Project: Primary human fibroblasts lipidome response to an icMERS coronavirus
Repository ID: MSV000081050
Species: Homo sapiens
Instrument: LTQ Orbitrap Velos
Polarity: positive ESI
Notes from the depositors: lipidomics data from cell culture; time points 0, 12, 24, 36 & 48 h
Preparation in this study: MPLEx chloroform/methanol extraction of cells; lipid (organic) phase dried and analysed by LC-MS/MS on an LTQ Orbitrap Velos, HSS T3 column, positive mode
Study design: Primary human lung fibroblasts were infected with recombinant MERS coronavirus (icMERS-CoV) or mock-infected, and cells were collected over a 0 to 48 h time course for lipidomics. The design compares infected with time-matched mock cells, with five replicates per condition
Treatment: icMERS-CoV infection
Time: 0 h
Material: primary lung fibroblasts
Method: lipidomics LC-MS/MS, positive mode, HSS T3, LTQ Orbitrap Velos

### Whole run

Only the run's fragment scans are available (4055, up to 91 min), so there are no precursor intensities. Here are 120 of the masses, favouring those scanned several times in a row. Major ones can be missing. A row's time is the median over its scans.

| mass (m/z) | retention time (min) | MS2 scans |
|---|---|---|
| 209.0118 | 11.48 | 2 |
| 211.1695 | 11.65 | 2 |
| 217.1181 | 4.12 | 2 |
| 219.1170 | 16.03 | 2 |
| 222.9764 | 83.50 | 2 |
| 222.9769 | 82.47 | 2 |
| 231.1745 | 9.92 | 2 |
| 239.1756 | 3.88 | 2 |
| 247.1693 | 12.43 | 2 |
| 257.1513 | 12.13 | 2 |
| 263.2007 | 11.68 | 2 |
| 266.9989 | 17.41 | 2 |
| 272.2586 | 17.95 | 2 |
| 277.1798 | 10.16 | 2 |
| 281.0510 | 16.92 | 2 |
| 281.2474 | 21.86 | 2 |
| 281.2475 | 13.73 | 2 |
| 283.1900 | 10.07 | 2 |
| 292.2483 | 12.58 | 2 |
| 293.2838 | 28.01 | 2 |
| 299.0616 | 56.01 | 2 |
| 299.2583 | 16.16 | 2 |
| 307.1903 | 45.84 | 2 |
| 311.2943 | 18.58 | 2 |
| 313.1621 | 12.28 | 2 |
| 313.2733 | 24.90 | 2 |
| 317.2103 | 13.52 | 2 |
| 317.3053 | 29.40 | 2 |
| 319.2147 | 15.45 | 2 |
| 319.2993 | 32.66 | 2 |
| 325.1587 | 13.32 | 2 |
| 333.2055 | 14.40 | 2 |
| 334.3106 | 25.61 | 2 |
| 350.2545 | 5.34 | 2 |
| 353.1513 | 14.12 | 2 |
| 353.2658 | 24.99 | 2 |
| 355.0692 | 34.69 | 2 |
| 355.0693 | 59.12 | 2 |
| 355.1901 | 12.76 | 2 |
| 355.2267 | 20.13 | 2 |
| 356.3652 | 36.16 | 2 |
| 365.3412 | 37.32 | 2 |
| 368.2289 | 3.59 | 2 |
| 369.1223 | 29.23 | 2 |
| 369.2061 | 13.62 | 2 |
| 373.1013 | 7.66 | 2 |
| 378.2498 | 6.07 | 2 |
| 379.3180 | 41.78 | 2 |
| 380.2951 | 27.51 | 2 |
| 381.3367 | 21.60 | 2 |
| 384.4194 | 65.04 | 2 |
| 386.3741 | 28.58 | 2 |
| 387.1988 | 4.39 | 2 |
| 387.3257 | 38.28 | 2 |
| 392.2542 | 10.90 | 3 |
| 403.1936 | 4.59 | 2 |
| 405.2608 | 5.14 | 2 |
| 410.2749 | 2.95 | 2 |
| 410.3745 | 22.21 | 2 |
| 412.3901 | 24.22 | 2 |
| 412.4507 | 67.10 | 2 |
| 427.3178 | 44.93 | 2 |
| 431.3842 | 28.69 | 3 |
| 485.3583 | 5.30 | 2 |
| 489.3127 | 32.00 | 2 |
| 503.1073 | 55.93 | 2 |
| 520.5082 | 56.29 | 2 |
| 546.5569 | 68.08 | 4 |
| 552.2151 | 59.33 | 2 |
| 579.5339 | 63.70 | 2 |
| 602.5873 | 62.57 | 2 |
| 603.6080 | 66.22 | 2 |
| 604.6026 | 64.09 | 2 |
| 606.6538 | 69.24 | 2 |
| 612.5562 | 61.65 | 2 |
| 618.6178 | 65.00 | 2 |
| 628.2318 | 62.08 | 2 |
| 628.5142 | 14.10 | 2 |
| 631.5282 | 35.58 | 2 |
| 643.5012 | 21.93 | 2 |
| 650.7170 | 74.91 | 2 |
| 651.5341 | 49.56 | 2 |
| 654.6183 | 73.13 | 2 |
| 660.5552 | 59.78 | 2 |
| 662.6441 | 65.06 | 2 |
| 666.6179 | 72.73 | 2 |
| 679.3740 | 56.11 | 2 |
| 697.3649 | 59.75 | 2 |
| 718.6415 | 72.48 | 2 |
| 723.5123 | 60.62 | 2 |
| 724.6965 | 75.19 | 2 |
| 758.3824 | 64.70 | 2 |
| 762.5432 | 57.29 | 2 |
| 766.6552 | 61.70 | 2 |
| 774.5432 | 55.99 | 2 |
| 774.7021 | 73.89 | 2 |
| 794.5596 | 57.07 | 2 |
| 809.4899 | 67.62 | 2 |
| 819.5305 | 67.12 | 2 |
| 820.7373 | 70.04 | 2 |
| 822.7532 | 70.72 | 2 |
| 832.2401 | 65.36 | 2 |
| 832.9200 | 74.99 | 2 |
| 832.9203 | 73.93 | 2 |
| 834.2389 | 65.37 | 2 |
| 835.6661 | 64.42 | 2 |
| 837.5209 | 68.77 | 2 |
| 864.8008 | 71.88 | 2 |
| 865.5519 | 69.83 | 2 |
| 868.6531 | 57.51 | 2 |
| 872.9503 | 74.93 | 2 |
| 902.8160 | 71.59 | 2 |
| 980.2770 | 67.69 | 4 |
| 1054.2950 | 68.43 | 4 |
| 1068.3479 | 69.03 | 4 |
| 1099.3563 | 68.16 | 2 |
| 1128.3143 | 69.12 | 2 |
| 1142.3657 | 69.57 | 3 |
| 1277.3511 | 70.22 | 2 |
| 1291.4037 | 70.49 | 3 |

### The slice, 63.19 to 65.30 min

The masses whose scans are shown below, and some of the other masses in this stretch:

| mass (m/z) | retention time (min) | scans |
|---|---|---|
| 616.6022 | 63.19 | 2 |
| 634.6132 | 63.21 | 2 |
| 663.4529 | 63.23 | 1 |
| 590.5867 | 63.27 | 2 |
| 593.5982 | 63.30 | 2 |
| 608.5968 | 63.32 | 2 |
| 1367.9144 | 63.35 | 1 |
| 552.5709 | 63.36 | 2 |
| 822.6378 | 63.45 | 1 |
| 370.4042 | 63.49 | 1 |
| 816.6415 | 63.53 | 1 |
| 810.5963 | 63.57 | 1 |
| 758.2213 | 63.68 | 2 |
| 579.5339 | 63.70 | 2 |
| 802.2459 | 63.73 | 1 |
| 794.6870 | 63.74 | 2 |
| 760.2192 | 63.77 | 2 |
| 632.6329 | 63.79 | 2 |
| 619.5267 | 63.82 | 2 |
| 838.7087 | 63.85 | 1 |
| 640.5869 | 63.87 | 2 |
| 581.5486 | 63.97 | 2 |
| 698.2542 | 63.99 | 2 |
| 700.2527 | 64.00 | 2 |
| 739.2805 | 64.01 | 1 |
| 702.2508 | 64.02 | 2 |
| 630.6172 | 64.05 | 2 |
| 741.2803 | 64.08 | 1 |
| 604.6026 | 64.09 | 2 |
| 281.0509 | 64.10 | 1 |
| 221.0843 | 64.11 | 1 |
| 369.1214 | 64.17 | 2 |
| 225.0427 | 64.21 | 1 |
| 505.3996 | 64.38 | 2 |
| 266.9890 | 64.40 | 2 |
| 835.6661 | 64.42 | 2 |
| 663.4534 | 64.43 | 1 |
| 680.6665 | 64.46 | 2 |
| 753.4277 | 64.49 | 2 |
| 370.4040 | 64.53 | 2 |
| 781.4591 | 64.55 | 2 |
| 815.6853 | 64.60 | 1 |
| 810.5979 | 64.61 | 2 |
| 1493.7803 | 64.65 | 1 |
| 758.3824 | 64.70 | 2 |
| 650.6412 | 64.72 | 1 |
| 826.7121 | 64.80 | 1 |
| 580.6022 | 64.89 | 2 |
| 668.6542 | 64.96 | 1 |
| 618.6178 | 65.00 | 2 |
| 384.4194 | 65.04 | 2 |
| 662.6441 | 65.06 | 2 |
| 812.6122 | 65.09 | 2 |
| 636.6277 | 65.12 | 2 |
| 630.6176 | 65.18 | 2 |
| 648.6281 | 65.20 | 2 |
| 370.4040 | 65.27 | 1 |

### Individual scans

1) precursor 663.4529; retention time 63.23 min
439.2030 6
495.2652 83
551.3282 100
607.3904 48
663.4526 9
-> Likely Tris(2,4-di-tert-butylphenyl)phosphate, CC(C)(C)c1ccc(OP(=O)(Oc2ccc(C(C)(C)C)cc2C(C)(C)C)Oc2ccc(C(C)(C)C)cc2C(C)(C)C)c(C(C)(C)C)c1 (C42H63O4P, [M+H]+).
Fragment ions:
663.4526 = C42H64O4P+ (precursor)
607.3904 = C38H56O4P+ (loss of C4H8)
551.3282 = C34H48O4P+
495.2652 = C30H40O4P+
439.2030 = C26H32O4P+
Candidates for C42H63O4P [M+H]+, with the chance of each:
Tris(2,4-di-tert-butylphenyl)phosphate, CC(C)(C)c1ccc(OP(=O)(Oc2ccc(C(C)(C)C)cc2C(C)(C)C)Oc2ccc(C(C)(C)C)cc2C(C)(C)C)c(C(C)(C)C)c1 0.80
tris(3,5-ditert-butylphenyl) phosphate, CC(C)(C)c1cc(OP(=O)(Oc2cc(C(C)(C)C)cc(C(C)(C)C)c2)Oc2cc(C(C)(C)C)cc(C(C)(C)C)c2)cc(C(C)(C)C)c1 0.04
not listed 0.16

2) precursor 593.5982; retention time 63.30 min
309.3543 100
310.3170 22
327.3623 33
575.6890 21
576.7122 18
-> Composition C38H77N2O2+; not identified further. This scan alone may not settle the call.

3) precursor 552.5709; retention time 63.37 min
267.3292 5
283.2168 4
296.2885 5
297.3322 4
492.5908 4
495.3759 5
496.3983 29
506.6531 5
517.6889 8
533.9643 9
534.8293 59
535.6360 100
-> Tentative composition C36H74NO2+. This scan alone may not settle the call. Much of the strong signal is not assigned to this ion.

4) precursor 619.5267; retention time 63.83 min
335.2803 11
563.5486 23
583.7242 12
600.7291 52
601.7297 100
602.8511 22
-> Likely inorganic or metal-containing ion.

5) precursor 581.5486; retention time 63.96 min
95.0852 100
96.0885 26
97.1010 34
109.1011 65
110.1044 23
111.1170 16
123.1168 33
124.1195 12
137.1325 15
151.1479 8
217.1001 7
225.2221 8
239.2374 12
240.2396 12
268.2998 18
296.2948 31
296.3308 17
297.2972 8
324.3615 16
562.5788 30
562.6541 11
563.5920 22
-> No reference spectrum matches. Ranked ion formulas (unconfirmed): C37H73O4+, score 0.33. By mass alone: 151.1479 C11H19+, 137.1325 C10H17+, 123.1168 C9H15+, 111.1170 C8H15+, 109.1011 C8H13+, 97.1010 C7H13+, 95.0852 C7H11+.

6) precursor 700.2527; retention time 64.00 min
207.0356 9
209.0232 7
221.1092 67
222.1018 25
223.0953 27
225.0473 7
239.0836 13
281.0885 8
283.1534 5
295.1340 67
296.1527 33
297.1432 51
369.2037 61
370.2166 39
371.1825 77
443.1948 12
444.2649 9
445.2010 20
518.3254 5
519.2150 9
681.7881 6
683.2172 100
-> Likely siloxane background ion. This scan alone may not settle the call.

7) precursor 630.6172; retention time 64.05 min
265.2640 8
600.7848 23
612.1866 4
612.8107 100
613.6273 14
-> Likely inorganic or metal-containing ion.

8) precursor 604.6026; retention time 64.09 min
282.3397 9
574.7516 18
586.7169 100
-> Composition C40H78NO2+; not identified further. This scan alone may not settle the call. Much of the strong signal is not assigned to this ion.

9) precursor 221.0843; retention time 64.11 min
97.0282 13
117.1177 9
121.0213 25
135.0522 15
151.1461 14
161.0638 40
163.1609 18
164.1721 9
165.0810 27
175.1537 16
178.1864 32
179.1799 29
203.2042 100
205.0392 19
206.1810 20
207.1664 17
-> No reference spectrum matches. Formula: undetermined. Neutral losses: C2H4O2 to 161.0638.

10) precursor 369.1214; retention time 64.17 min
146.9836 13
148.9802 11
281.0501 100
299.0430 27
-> Likely siloxane background ion. This scan alone may not settle the call.

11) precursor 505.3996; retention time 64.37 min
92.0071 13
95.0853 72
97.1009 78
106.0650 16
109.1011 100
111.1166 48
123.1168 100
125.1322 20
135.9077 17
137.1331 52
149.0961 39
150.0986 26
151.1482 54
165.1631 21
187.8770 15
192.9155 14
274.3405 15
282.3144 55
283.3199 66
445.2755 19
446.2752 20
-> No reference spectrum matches. Ranked ion formulas (unconfirmed): C30H53N2O4+, score 0.54. Top candidate: [M+H]+ of C30H52N2O4. Under C30H53N2O4+: assigned ions: 282.3144 C19H40N+, 165.1631 C12H21+, 151.1482 C11H19+, 149.0961 C10H13O+, 137.1331 C10H17+, 125.1322 C9H17+, 123.1168 C9H15+, 111.1166 C8H15+, 109.1011 C8H13+, 106.0650 C7H8N+, 97.1009 C7H13+, 95.0853 C7H11+.

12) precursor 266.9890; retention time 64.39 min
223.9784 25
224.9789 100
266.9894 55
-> Likely inorganic or metal-containing ion.

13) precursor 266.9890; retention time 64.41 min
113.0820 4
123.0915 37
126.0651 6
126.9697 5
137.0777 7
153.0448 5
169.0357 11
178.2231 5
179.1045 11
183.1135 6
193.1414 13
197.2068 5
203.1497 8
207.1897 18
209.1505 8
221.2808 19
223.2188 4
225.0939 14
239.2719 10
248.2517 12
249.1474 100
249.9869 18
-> Likely inorganic or metal-containing ion. This scan alone may not settle the call.

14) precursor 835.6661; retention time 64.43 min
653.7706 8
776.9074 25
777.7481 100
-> Composition C47H93N2NaO6P+; not identified further. This scan alone may not settle the call. Much of the strong signal is not assigned to this ion.

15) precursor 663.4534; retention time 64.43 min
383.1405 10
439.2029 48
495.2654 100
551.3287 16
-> Likely Tris(2,4-di-tert-butylphenyl)phosphate, CC(C)(C)c1ccc(OP(=O)(Oc2ccc(C(C)(C)C)cc2C(C)(C)C)Oc2ccc(C(C)(C)C)cc2C(C)(C)C)c(C(C)(C)C)c1 or a close isomer (C42H63O4P, [M+H]+). Class: Organic phosphoric acids and derivatives.
Fragment ions:
551.3287 = C34H48O4P+
495.2654 = C30H40O4P+
439.2029 = C26H32O4P+
383.1405 = C22H24O4P+
Candidates for C42H63O4P [M+H]+, with the chance of each:
Tris(2,4-di-tert-butylphenyl)phosphate, CC(C)(C)c1ccc(OP(=O)(Oc2ccc(C(C)(C)C)cc2C(C)(C)C)Oc2ccc(C(C)(C)C)cc2C(C)(C)C)c(C(C)(C)C)c1 0.43
tris(3,5-ditert-butylphenyl) phosphate, CC(C)(C)c1cc(OP(=O)(Oc2cc(C(C)(C)C)cc(C(C)(C)C)c2)Oc2cc(C(C)(C)C)cc(C(C)(C)C)c2)cc(C(C)(C)C)c1 0.03
not listed 0.54

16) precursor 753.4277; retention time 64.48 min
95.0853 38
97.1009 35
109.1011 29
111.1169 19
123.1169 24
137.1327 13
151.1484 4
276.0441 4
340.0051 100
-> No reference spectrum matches. Formula: undetermined. By mass alone: 137.1327 C10H17+, 123.1169 C9H15+, 111.1169 C8H15+, 109.1011 C8H13+, 97.1009 C7H13+, 95.0853 C7H11+.

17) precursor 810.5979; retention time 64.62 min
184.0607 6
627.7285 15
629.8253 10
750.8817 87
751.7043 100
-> Composition C46H85NO8P+; not identified further. This scan alone may not settle the call. Much of the strong signal is not assigned to this ion.

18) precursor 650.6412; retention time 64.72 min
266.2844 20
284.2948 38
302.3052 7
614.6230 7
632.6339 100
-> A weak lead: Cer 42:1;O2, C42H83NO3, [M+H]+.
Fragment ions:
632.6339 = C42H82NO2+ (loss of H2O)
614.6230 = C42H80NO+ (loss of 2 H2O)
302.3052 = C18H40NO2+
284.2948 = C18H38NO+
266.2844 = C18H36N+

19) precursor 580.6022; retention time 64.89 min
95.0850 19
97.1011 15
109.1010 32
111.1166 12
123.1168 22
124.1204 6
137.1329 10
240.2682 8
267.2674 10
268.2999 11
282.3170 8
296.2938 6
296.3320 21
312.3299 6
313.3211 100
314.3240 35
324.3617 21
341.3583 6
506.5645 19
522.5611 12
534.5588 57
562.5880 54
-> Likely formula C38H77NO2 ([M+H]+, ion C38H78NO2+). This scan alone may not settle the call.
Fragment ions:
534.5588 = C36H72NO+ (loss of C2H6O)
522.5611 = C35H72NO+ (loss of C3H6O)
506.5645 = C35H72N+ (loss of C3H6O2)
324.3617 = C22H46N+
296.3320 = C20H42N+
296.2938 = C19H38NO+
268.2999 = C18H38N+
267.2674 = C18H35O+
240.2682 = C16H34N+
137.1329 = C10H17+
123.1168 = C9H15+
111.1166 = C8H15+
109.1010 = C8H13+
97.1011 = C7H13+
95.0850 = C7H11+

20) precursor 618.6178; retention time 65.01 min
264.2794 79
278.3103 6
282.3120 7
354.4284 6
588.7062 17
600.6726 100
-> Composition C41H80NO2+; not identified further. This scan alone may not settle the call. Much of the strong signal is not assigned to this ion.

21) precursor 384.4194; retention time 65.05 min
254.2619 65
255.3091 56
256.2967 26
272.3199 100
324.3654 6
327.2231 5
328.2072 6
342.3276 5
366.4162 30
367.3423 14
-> Composition C25H54NO+; not identified further. This scan alone may not settle the call. Much of the strong signal is not assigned to this ion.

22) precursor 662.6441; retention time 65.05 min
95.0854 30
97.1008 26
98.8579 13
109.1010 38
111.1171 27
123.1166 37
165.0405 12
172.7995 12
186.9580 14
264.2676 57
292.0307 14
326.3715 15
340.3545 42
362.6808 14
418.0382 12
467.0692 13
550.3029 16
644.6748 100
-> Tentative composition C43H84NO3+.

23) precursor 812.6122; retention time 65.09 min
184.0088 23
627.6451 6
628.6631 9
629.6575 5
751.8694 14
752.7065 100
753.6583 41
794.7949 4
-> Composition C46H87NO8P+; not identified further. This scan alone may not settle the call. Much of the strong signal is not assigned to this ion.

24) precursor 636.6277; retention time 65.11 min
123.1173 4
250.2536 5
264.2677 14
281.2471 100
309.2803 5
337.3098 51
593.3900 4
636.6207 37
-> Probably Cer 41:1;O2, C41H81NO3, as [M+H]+.
Fragment ions:
337.3098 = C22H41O2+
281.2471 = C18H33O2+
264.2677 = C18H34N+
250.2536 = C17H32N+
123.1173 = C9H15+

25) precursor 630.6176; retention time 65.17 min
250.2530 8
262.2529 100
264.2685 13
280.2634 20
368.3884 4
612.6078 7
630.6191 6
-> A weak lead: Cer 42:2;O2, C42H81NO3, [M+H-H2O]+.
Fragment ions:
630.6191 = C42H80NO2+ (precursor)
612.6078 = C42H78NO+ (loss of H2O)
368.3884 = C24H50NO+
280.2634 = C18H34NO+
264.2685 = C18H34N+
262.2529 = C18H32N+
250.2530 = C17H32N+

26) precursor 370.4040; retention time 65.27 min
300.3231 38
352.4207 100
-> Tentative composition C24H52NO+. This scan alone may not settle the call.

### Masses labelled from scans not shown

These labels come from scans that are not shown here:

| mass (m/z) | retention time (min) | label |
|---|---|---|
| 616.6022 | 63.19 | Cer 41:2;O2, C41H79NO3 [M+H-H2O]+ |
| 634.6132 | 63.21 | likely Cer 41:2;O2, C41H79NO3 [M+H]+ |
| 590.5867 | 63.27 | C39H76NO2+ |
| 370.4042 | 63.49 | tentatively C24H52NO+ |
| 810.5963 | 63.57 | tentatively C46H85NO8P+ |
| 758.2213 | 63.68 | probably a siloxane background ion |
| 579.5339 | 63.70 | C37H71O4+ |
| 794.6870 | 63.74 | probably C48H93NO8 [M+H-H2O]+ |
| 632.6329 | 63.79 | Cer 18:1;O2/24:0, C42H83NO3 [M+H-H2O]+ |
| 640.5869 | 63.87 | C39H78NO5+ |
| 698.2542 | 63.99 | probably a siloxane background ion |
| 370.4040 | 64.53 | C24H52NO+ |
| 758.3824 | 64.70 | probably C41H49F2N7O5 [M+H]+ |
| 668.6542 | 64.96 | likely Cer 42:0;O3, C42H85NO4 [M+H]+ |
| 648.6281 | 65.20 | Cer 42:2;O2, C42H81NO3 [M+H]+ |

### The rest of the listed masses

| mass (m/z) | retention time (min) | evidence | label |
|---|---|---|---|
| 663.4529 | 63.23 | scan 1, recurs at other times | likely Tris(2,4-di-tert-butylphenyl)phosphate, C42H63O4P [M+H]+, usually a lab contaminant (perhaps background, or a peak's tail) |
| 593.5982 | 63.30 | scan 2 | probably C38H77N2O2+ |
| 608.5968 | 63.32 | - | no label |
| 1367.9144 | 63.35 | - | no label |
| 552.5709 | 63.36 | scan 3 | tentatively C36H74NO2+ (the spectrum may be mixed) |
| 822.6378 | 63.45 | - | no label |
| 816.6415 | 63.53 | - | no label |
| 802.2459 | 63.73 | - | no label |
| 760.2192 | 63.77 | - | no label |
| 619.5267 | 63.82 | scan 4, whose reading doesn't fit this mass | no label |
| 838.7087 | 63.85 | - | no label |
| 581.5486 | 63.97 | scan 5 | no label |
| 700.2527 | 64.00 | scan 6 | probably a siloxane background ion |
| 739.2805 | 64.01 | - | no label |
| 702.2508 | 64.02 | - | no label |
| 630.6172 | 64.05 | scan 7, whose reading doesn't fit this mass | no label |
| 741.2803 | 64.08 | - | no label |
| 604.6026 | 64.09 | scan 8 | probably C40H78NO2+ (the spectrum may be mixed) |
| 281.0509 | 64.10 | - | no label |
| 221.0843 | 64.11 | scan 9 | no label |
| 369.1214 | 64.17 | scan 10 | probably a siloxane background ion |
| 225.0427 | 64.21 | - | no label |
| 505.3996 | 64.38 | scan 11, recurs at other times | no label (perhaps background, or a peak's tail) |
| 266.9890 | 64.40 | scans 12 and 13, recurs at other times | probably an inorganic or metal-containing ion (perhaps background, or a peak's tail) |
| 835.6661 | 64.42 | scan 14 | probably C47H93N2NaO6P+ (the spectrum may be mixed) |
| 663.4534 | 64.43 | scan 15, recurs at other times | likely Tris(2,4-di-tert-butylphenyl)phosphate or an isomer, C42H63O4P [M+H]+, usually a lab contaminant (perhaps background, or a peak's tail) |
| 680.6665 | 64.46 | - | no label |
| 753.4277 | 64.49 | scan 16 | no label |
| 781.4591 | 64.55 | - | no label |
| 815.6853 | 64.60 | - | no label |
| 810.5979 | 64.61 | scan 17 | probably C46H85NO8P+ (the spectrum may be mixed) |
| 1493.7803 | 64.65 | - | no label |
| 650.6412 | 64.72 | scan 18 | tentatively Cer 42:1;O2, C42H83NO3 [M+H]+ |
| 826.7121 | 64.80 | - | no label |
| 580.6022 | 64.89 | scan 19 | probably C38H77NO2 [M+H]+ |
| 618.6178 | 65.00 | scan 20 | probably C41H80NO2+ (the spectrum may be mixed) |
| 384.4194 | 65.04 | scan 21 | probably C25H54NO+ (the spectrum may be mixed) |
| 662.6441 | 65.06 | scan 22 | tentatively C43H84NO3+ |
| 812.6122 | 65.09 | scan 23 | probably C46H87NO8P+ (the spectrum may be mixed) |
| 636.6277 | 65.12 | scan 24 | likely Cer 41:1;O2, C41H81NO3 [M+H]+ |
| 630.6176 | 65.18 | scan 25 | tentatively Cer 42:2;O2, C42H81NO3 [M+H-H2O]+ |
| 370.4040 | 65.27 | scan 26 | tentatively C24H52NO+ |